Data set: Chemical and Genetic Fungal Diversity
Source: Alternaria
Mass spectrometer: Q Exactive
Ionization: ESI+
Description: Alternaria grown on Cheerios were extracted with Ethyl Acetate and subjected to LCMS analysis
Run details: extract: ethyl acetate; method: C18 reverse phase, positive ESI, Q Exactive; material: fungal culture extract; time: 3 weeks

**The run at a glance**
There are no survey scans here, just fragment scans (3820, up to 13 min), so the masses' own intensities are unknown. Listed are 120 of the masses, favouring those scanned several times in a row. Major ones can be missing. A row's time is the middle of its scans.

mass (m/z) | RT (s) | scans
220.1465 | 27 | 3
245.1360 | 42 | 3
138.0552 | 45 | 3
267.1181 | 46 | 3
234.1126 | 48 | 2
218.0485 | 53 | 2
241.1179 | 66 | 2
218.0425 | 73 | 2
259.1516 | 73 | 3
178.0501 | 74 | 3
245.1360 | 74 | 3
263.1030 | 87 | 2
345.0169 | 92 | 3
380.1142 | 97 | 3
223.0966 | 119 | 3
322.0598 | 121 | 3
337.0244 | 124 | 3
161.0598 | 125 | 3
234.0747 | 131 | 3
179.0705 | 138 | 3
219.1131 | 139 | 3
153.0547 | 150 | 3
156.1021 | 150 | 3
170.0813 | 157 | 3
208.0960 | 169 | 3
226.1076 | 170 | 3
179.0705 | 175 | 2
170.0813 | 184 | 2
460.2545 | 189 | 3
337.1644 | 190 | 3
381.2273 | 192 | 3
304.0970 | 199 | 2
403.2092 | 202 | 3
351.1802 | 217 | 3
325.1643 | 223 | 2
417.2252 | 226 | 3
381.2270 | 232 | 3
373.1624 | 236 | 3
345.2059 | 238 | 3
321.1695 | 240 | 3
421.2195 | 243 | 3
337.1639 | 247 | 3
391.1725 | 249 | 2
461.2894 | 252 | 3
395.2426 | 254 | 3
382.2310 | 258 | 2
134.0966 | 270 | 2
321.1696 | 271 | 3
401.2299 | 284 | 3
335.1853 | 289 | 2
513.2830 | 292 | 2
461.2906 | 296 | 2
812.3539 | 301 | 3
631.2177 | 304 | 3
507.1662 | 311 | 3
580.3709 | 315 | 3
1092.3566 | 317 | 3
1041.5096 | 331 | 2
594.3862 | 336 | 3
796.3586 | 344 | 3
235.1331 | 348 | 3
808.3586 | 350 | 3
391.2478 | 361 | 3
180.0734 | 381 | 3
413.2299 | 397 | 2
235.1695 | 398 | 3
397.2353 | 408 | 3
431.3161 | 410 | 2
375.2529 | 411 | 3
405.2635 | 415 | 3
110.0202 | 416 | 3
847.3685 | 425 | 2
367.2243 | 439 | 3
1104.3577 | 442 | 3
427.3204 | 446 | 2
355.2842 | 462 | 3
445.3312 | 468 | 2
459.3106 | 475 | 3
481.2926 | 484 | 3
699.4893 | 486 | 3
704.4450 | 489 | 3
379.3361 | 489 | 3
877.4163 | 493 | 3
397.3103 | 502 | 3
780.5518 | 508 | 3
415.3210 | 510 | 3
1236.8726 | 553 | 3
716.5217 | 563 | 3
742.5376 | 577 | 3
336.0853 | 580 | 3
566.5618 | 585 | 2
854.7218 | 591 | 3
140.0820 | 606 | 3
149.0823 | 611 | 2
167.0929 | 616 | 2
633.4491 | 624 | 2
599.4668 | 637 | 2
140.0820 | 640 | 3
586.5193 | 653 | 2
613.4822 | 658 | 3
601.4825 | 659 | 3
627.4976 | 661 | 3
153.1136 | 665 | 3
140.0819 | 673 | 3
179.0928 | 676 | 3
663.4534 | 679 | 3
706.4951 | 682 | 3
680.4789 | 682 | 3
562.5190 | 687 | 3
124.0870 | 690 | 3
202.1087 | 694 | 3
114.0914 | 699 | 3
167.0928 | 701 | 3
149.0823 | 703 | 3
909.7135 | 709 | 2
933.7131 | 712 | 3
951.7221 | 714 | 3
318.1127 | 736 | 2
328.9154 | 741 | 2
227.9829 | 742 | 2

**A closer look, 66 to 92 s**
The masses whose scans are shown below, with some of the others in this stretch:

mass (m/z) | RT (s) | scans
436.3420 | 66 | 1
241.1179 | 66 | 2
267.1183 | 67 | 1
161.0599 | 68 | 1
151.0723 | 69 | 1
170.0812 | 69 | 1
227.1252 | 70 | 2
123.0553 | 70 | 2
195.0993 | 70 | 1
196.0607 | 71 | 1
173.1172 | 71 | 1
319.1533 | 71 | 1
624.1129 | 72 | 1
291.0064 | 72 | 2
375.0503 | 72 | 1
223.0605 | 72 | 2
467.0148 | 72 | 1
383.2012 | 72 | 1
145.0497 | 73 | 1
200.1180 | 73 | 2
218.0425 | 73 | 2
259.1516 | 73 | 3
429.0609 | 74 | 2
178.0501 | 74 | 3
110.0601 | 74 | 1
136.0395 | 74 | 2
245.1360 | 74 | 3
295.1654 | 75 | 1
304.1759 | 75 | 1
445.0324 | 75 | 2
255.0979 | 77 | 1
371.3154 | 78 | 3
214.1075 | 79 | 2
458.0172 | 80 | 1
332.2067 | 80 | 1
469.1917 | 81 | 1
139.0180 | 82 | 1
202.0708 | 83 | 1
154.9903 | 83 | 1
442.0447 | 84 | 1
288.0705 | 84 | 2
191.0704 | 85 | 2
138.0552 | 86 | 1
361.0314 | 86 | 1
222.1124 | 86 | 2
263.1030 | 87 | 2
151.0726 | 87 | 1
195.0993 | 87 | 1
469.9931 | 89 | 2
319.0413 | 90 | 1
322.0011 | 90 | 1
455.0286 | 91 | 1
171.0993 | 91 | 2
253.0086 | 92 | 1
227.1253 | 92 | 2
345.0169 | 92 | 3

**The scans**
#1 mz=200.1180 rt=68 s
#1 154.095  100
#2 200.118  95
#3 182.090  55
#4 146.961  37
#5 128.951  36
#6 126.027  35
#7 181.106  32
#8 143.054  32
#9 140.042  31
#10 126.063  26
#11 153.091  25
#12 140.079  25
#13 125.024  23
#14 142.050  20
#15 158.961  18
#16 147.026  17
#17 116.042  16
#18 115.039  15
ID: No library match. Formula: undetermined.

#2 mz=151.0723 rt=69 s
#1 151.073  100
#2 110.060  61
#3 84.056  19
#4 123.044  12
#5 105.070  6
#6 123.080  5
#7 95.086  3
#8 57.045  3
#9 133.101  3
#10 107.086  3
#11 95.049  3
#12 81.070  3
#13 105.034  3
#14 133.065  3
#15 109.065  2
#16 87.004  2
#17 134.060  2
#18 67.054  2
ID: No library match. Formula: undetermined. Small ions: 110.060 C6H8NO+, 95.086 C7H11+, 95.049 C6H7O+, 84.056 C3H6N3+, 57.045 C2H5N2+.

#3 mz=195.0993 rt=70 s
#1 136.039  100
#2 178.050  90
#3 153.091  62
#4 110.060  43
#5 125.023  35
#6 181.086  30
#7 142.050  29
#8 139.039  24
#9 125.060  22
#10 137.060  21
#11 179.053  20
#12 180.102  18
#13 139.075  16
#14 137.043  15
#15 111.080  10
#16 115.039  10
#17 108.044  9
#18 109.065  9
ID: Ion formula probably C9H16NaO3+. This scan alone may not settle the call. Much of the strong signal is not assigned to this ion.

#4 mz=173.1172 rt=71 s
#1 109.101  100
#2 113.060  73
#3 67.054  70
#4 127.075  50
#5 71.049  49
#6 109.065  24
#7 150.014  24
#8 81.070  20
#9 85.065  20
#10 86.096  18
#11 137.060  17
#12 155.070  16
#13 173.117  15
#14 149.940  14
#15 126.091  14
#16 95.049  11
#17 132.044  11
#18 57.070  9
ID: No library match. Formula: undetermined. Neutral losses: C2H6O to 127.075, CH2O2 + H2O to 109.101. Small ions: 127.075 C7H11O2+, 126.091 C7H12NO+, 113.060 C6H9O2+, 109.101 C8H13+, 85.065 C5H9O+, 81.070 C6H9+, 71.049 C4H7O+, 67.054 C5H7+, 57.070 C4H9+.

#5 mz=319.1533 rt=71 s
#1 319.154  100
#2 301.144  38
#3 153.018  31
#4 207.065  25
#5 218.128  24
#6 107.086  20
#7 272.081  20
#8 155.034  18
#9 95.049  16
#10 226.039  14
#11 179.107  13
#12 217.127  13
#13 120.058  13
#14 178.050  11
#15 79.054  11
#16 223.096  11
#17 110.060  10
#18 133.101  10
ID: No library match. Formula: undetermined. Neutral losses: H2O to 301.144. Small ions: 155.034 C7H7O4+, 133.101 C10H13+, 110.060 C6H8NO+, 107.086 C8H11+, 95.049 C6H7O+, 79.054 C6H7+.

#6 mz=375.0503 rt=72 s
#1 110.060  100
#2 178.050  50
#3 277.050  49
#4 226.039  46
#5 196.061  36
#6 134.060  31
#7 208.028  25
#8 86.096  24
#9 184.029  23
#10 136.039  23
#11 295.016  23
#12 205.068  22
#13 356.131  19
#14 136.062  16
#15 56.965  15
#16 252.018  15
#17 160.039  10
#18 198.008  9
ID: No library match. Formula candidates: C13H15N2O9S+ 0.12. Small ions: 136.062 C5H6N5+, 110.060 C6H8NO+, 86.096 C5H12N+. Possible markers: 136.062 (protonated adenine), 86.096 (leucine or isoleucine immonium).

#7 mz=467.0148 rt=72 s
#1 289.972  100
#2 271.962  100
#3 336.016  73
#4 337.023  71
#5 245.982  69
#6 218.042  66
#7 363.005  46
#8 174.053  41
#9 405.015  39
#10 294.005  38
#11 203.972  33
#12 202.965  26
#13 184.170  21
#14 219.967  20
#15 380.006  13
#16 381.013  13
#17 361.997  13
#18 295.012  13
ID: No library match. Formula: undetermined. Neutral losses: C3H2O3 to 381.013.

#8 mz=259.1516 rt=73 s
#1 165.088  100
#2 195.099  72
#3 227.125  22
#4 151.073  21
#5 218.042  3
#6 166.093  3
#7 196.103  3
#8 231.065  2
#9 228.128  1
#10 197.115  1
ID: C9H19N6O3+; most likely C9H18N6O3 as [M+H]+. No structure assigned. (p = 0.97). Likely class: Triazines.
Assigned peaks: 165.088 C6H9N6+ | 195.099 C7H11N6O+ | 227.125 C8H15N6O2+
Ranked candidates for C9H18N6O3 [M+H]+: COCNc1nc(NCOC)nc(NCOC)n1 (45%) | COCNc1nc(N)nc(N(COC)COC)n1 (24%) | other (31%)

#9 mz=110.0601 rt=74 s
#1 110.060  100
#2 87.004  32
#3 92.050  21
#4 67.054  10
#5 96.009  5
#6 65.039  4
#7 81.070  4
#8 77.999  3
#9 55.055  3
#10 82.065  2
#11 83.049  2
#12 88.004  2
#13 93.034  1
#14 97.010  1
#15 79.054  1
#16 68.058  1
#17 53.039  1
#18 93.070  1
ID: C6H8NO+; most likely C6H7NO as [M+H]+. No structure assigned.

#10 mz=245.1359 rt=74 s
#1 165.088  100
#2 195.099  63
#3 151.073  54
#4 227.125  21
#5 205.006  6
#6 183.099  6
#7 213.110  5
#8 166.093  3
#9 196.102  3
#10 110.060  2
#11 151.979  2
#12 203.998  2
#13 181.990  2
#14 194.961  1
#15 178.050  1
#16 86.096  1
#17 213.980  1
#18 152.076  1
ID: Ion formula probably C8H17N6O3+. (p = 0.70).
Assigned peaks: 165.088 C6H9N6+ | 183.099 C6H11N6O+ | 195.099 C7H11N6O+ | 213.110 C7H13N6O2+ | 227.125 C8H15N6O2+

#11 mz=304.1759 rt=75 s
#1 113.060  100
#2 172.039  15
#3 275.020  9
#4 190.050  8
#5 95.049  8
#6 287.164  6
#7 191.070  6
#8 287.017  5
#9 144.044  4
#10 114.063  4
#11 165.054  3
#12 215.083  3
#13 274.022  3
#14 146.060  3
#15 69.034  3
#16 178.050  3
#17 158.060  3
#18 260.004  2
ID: [M+NH4]+ of C14H22O6, probably C=C(C)C(=O)OCCOCCOCCOC(=O)C(=C)C. (p = 0.70). Likely class: Carboxylic acids and derivatives.
Assigned peaks: 95.049 C6H7O+ | 113.060 C6H9O2+ from *CCOC(=O)C(=C)C | 191.070 C11H11O3+
Ranked candidates for C14H22O6 [M+NH4]+: C=C(C)C(=O)OCCOCCOCCOC(=O)C(=C)C (70%) | other (30%)

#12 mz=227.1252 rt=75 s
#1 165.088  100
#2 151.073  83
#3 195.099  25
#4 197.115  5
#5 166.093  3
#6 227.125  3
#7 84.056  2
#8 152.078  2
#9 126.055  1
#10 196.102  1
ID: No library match. Formula candidates: C10H20NaO4+ 0.11. Neutral losses: CH4O to 195.099.

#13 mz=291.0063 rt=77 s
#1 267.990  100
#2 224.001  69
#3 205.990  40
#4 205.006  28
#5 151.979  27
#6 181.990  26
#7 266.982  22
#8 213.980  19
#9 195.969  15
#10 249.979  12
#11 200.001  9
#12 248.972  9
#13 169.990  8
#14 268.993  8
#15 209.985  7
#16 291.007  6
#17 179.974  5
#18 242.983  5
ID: Likely iron adduct ion: FeC11H11N2O4+. (p = 0.90)

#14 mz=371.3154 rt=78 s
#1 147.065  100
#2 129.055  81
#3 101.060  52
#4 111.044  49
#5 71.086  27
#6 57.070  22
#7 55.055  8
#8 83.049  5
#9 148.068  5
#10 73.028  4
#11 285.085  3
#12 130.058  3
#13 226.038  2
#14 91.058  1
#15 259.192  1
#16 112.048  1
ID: Di(2-ethylhexyl) adipate, C22H42O4, [M+H]+, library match (level 2). SMILES CCCCC(CC)COC(=O)CCCCC(=O)OCC(CC)CCCC Isomers are not excluded.
Assigned peaks: 55.055 C4H7+ | 57.070 C4H9+ from *CCCC | 71.086 C5H11+ | 83.049 C5H7O+ | 101.060 C5H9O2+ | 111.044 C6H7O2+ | 129.055 C6H9O3+ | 147.065 C6H11O4+

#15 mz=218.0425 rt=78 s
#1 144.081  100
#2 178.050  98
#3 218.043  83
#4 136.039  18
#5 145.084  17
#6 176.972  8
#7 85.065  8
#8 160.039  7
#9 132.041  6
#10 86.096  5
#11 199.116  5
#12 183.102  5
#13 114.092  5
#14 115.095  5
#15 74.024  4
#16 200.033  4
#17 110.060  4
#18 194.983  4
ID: C9H9NNaO4+; most likely C9H9NO4 as [M+Na]+. No structure assigned.

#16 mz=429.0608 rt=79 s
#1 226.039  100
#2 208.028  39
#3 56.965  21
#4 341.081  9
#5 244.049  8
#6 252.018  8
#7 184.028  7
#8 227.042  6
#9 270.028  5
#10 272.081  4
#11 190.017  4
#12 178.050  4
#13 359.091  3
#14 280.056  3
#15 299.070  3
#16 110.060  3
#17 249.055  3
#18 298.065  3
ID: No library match. Formula: undetermined.

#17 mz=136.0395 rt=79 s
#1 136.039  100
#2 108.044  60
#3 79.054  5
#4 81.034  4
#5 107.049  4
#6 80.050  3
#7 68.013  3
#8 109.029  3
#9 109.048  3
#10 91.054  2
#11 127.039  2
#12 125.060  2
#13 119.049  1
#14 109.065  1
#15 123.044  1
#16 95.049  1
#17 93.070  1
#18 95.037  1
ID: The ion is C7H6NO2+. (p = 0.98).
Assigned peaks: 68.013 C3H2NO+ | 80.050 C5H6N+ | 81.034 C5H5O+ | 108.044 C6H6NO+ | 109.029 C6H5O2+ | 136.039 C7H6NO2+ precursor

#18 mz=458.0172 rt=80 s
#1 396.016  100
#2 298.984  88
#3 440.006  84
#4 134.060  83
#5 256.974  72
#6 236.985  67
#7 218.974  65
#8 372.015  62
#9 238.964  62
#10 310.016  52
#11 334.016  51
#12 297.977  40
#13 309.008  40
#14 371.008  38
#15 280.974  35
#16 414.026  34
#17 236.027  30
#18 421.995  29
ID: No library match. Formula: undetermined. Neutral losses: H2O to 440.006, 2 H2O to 421.995.

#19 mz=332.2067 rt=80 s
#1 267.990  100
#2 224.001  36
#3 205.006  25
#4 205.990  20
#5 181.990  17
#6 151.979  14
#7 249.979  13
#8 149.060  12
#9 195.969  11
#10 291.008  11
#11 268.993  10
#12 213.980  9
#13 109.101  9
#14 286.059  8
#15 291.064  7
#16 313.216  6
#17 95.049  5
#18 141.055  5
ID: Ion formula probably C16H30NO6+. This scan alone may not settle the call. Much of the strong signal is not assigned to this ion.

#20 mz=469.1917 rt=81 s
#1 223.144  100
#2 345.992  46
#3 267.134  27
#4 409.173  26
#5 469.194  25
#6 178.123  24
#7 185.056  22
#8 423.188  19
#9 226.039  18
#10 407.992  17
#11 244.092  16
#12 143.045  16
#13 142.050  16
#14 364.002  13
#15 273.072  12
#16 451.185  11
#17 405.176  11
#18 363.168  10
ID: C20H29N4O9+; most likely C20H28N4O9 as [M+H]+. No structure assigned. (p = 0.79).
Assigned peaks: 142.050 C6H8NO3+ | 143.045 C5H7N2O3+ | 178.123 C11H16NO+ | 185.056 C7H9N2O4+ | 223.144 C12H19N2O2+ | 244.092 C9H14N3O5+ | 267.134 C13H19N2O4+ | 273.072 C10H13N2O7+ | 363.168 C17H23N4O5+ | 405.176 C19H25N4O6+ | 409.173 C18H25N4O7+ | 423.188 C19H27N4O7+ | 469.194 C20H29N4O9+ precursor

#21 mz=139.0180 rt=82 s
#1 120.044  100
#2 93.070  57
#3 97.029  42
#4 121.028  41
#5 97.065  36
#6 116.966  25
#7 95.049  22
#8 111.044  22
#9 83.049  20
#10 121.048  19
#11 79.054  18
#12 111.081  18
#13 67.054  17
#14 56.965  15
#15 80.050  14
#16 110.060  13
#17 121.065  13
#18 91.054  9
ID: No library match. Formula: undetermined.

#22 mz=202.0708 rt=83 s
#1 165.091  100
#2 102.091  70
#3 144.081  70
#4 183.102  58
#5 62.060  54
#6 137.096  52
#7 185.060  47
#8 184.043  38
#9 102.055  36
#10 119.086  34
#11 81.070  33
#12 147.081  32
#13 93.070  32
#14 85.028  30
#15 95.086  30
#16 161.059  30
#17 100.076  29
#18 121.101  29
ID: Ion formula probably C8H12NO5+.

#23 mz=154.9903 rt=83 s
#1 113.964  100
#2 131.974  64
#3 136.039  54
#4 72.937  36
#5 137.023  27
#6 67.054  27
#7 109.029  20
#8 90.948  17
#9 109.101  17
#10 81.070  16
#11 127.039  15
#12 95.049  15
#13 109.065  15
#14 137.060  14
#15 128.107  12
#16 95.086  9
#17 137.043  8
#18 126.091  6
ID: Likely iron adduct ion: FeC4H7N2O+. (p = 0.94)

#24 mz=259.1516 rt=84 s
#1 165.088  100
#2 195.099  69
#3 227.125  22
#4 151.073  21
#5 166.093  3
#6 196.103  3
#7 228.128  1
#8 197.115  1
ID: C9H19N6O3+; most likely C9H18N6O3 as [M+H]+. No structure assigned. (p = 0.97).
Assigned peaks: 165.088 C6H9N6+ | 195.099 C7H11N6O+ | 227.125 C8H15N6O2+
Ranked candidates for C9H18N6O3 [M+H]+: COCNc1nc(NCOC)nc(NCOC)n1 (45%) | COCNc1nc(N)nc(N(COC)COC)n1 (24%) | other (31%)

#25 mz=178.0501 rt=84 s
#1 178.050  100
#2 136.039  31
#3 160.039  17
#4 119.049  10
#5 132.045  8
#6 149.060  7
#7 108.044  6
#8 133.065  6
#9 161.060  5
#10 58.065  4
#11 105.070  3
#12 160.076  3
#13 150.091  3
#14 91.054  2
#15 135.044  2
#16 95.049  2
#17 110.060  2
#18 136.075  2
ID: Elutes with scan 15, and together they fit one molecule, C9H9NO4, as [M+Na]+ there and [M+H-H2O]+ here. So this ion is probably C9H8NO3+.
Assigned peaks: 91.054 C7H7+ | 95.049 C6H7O+ | 108.044 C6H6NO+ | 119.049 C8H7O+ | 132.045 C8H6NO+ | 135.044 C8H7O2+ | 136.039 C7H6NO2+ | 160.039 C9H6NO2+ | 178.050 C9H8NO3+ precursor

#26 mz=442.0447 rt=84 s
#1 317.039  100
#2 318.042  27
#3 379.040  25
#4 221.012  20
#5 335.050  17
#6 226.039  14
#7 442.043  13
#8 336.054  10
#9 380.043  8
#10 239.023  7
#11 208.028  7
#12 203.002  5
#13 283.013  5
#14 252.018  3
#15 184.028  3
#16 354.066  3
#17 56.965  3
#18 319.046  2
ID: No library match. Formula candidates: C17H16NO11S+ 0.23.

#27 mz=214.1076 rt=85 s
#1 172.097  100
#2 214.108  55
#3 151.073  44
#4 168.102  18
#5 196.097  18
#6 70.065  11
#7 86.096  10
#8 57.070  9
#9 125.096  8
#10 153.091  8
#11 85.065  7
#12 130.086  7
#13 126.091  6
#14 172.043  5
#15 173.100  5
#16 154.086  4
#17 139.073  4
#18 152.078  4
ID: The ion is C10H16NO4+. (p = 1.00).
Assigned peaks: 57.070 C4H9+ | 70.065 C4H8N+ | 85.065 C5H9O+ | 86.096 C5H12N+ | 125.096 C8H13O+ | 126.091 C7H12NO+ | 130.086 C6H12NO2+ | 153.091 C9H13O2+ | 168.102 C9H14NO2+ | 172.097 C8H14NO3+ | 196.097 C10H14NO3+ | 214.108 C10H16NO4+ precursor

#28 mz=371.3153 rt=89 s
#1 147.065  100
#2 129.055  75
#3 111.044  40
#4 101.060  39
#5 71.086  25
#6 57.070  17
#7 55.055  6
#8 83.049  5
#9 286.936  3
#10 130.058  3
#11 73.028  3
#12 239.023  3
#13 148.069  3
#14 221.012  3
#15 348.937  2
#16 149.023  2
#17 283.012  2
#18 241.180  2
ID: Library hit: Di(2-ethylhexyl) adipate; C22H42O4; [M+H]+; CCCCC(CC)COC(=O)CCCCC(=O)OCC(CC)CCCC.
Assigned peaks: 55.055 C4H7+ | 57.070 C4H9+ from *CCCC | 71.086 C5H11+ | 101.060 C5H9O2+ | 111.044 C6H7O2+ | 129.055 C6H9O3+ | 147.065 C6H11O4+ | 241.180 C14H25O3+ from *C(=O)CCCCC(=O)OCC(CC)CCCC

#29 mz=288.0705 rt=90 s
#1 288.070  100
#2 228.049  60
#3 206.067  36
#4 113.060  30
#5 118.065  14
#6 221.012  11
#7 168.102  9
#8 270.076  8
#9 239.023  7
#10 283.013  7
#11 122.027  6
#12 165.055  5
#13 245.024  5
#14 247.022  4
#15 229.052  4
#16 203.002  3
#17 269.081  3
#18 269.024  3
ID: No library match. Formula: undetermined. Neutral losses: C2H4O2 to 228.049. Small ions: 118.065 C8H8N+, 113.060 C6H9O2+.

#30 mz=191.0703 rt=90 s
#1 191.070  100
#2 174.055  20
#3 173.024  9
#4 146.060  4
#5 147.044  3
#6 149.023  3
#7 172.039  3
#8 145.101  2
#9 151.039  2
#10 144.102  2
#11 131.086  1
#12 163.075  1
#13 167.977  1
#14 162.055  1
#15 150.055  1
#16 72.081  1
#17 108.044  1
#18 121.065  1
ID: Likely calcium adduct ion: CaC5H15N2O3+. (p = 0.56)

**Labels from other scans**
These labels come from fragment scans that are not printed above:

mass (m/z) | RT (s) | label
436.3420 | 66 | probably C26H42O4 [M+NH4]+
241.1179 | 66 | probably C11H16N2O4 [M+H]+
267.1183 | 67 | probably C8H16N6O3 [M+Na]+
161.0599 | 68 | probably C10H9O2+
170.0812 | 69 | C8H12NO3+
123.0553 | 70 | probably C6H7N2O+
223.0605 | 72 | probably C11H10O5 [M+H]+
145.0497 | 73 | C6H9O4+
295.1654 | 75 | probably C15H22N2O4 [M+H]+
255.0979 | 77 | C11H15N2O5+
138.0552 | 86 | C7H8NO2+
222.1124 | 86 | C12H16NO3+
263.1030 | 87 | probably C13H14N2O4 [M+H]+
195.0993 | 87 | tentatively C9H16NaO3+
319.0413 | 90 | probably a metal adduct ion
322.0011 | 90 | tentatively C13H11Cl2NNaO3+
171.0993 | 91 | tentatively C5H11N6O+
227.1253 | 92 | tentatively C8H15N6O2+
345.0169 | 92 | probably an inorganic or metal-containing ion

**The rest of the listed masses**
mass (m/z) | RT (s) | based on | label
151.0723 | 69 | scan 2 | not assigned
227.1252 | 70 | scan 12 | not assigned
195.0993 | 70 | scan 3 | tentatively C9H16NaO3+ (the spectrum may be mixed)
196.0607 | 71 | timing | probably [M+H]+ of the molecule that gives 218.0425 (C9H9NO4)
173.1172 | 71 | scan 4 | not assigned
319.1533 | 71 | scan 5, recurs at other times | not assigned (perhaps background, or a peak's tail)
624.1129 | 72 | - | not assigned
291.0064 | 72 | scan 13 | probably an iron adduct ion
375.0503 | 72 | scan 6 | not assigned
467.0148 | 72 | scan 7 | not assigned
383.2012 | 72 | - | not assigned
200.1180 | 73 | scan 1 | not assigned
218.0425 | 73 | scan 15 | probably C9H9NO4 [M+Na]+
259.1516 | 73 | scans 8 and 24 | probably C9H18N6O3 [M+H]+
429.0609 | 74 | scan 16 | not assigned
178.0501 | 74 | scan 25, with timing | probably [M+H-H2O]+ of the molecule that gives 218.0425 (C9H9NO4)
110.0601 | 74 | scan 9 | probably C6H7NO [M+H]+
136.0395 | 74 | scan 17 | C7H6NO2+
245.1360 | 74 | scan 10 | tentatively C8H17N6O3+
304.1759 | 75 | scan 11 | likely C=C(C)C(=O)OCCOCCOCCOC(=O)C(=C)C, C14H22O6 [M+NH4]+, usually a lab contaminant
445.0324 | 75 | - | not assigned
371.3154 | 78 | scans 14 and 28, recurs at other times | putatively Di(2-ethylhexyl) adipate, C22H42O4 [M+H]+, usually a lab contaminant (perhaps background, or a peak's tail)
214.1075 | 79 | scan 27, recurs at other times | C10H16NO4+ (perhaps background, or a peak's tail)
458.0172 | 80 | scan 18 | not assigned
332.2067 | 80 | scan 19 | tentatively C16H30NO6+ (the spectrum may be mixed)
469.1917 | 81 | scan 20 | probably C20H28N4O9 [M+H]+
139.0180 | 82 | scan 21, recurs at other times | not assigned (perhaps background, or a peak's tail)
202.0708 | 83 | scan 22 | tentatively C8H12NO5+
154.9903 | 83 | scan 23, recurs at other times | probably an iron adduct ion (perhaps background, or a peak's tail)
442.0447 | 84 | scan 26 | not assigned
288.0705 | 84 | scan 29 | not assigned
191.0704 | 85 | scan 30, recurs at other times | probably a calcium adduct ion (perhaps background, or a peak's tail)
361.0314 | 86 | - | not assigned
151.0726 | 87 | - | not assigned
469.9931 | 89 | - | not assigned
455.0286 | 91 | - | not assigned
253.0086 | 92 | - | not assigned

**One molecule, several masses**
- At 73 s, 3 masses probably come from one molecule, C9H9NO4: 218.0425 [M+Na]+, 196.0607 [M+H]+ and 178.0501 [M+H-H2O]+.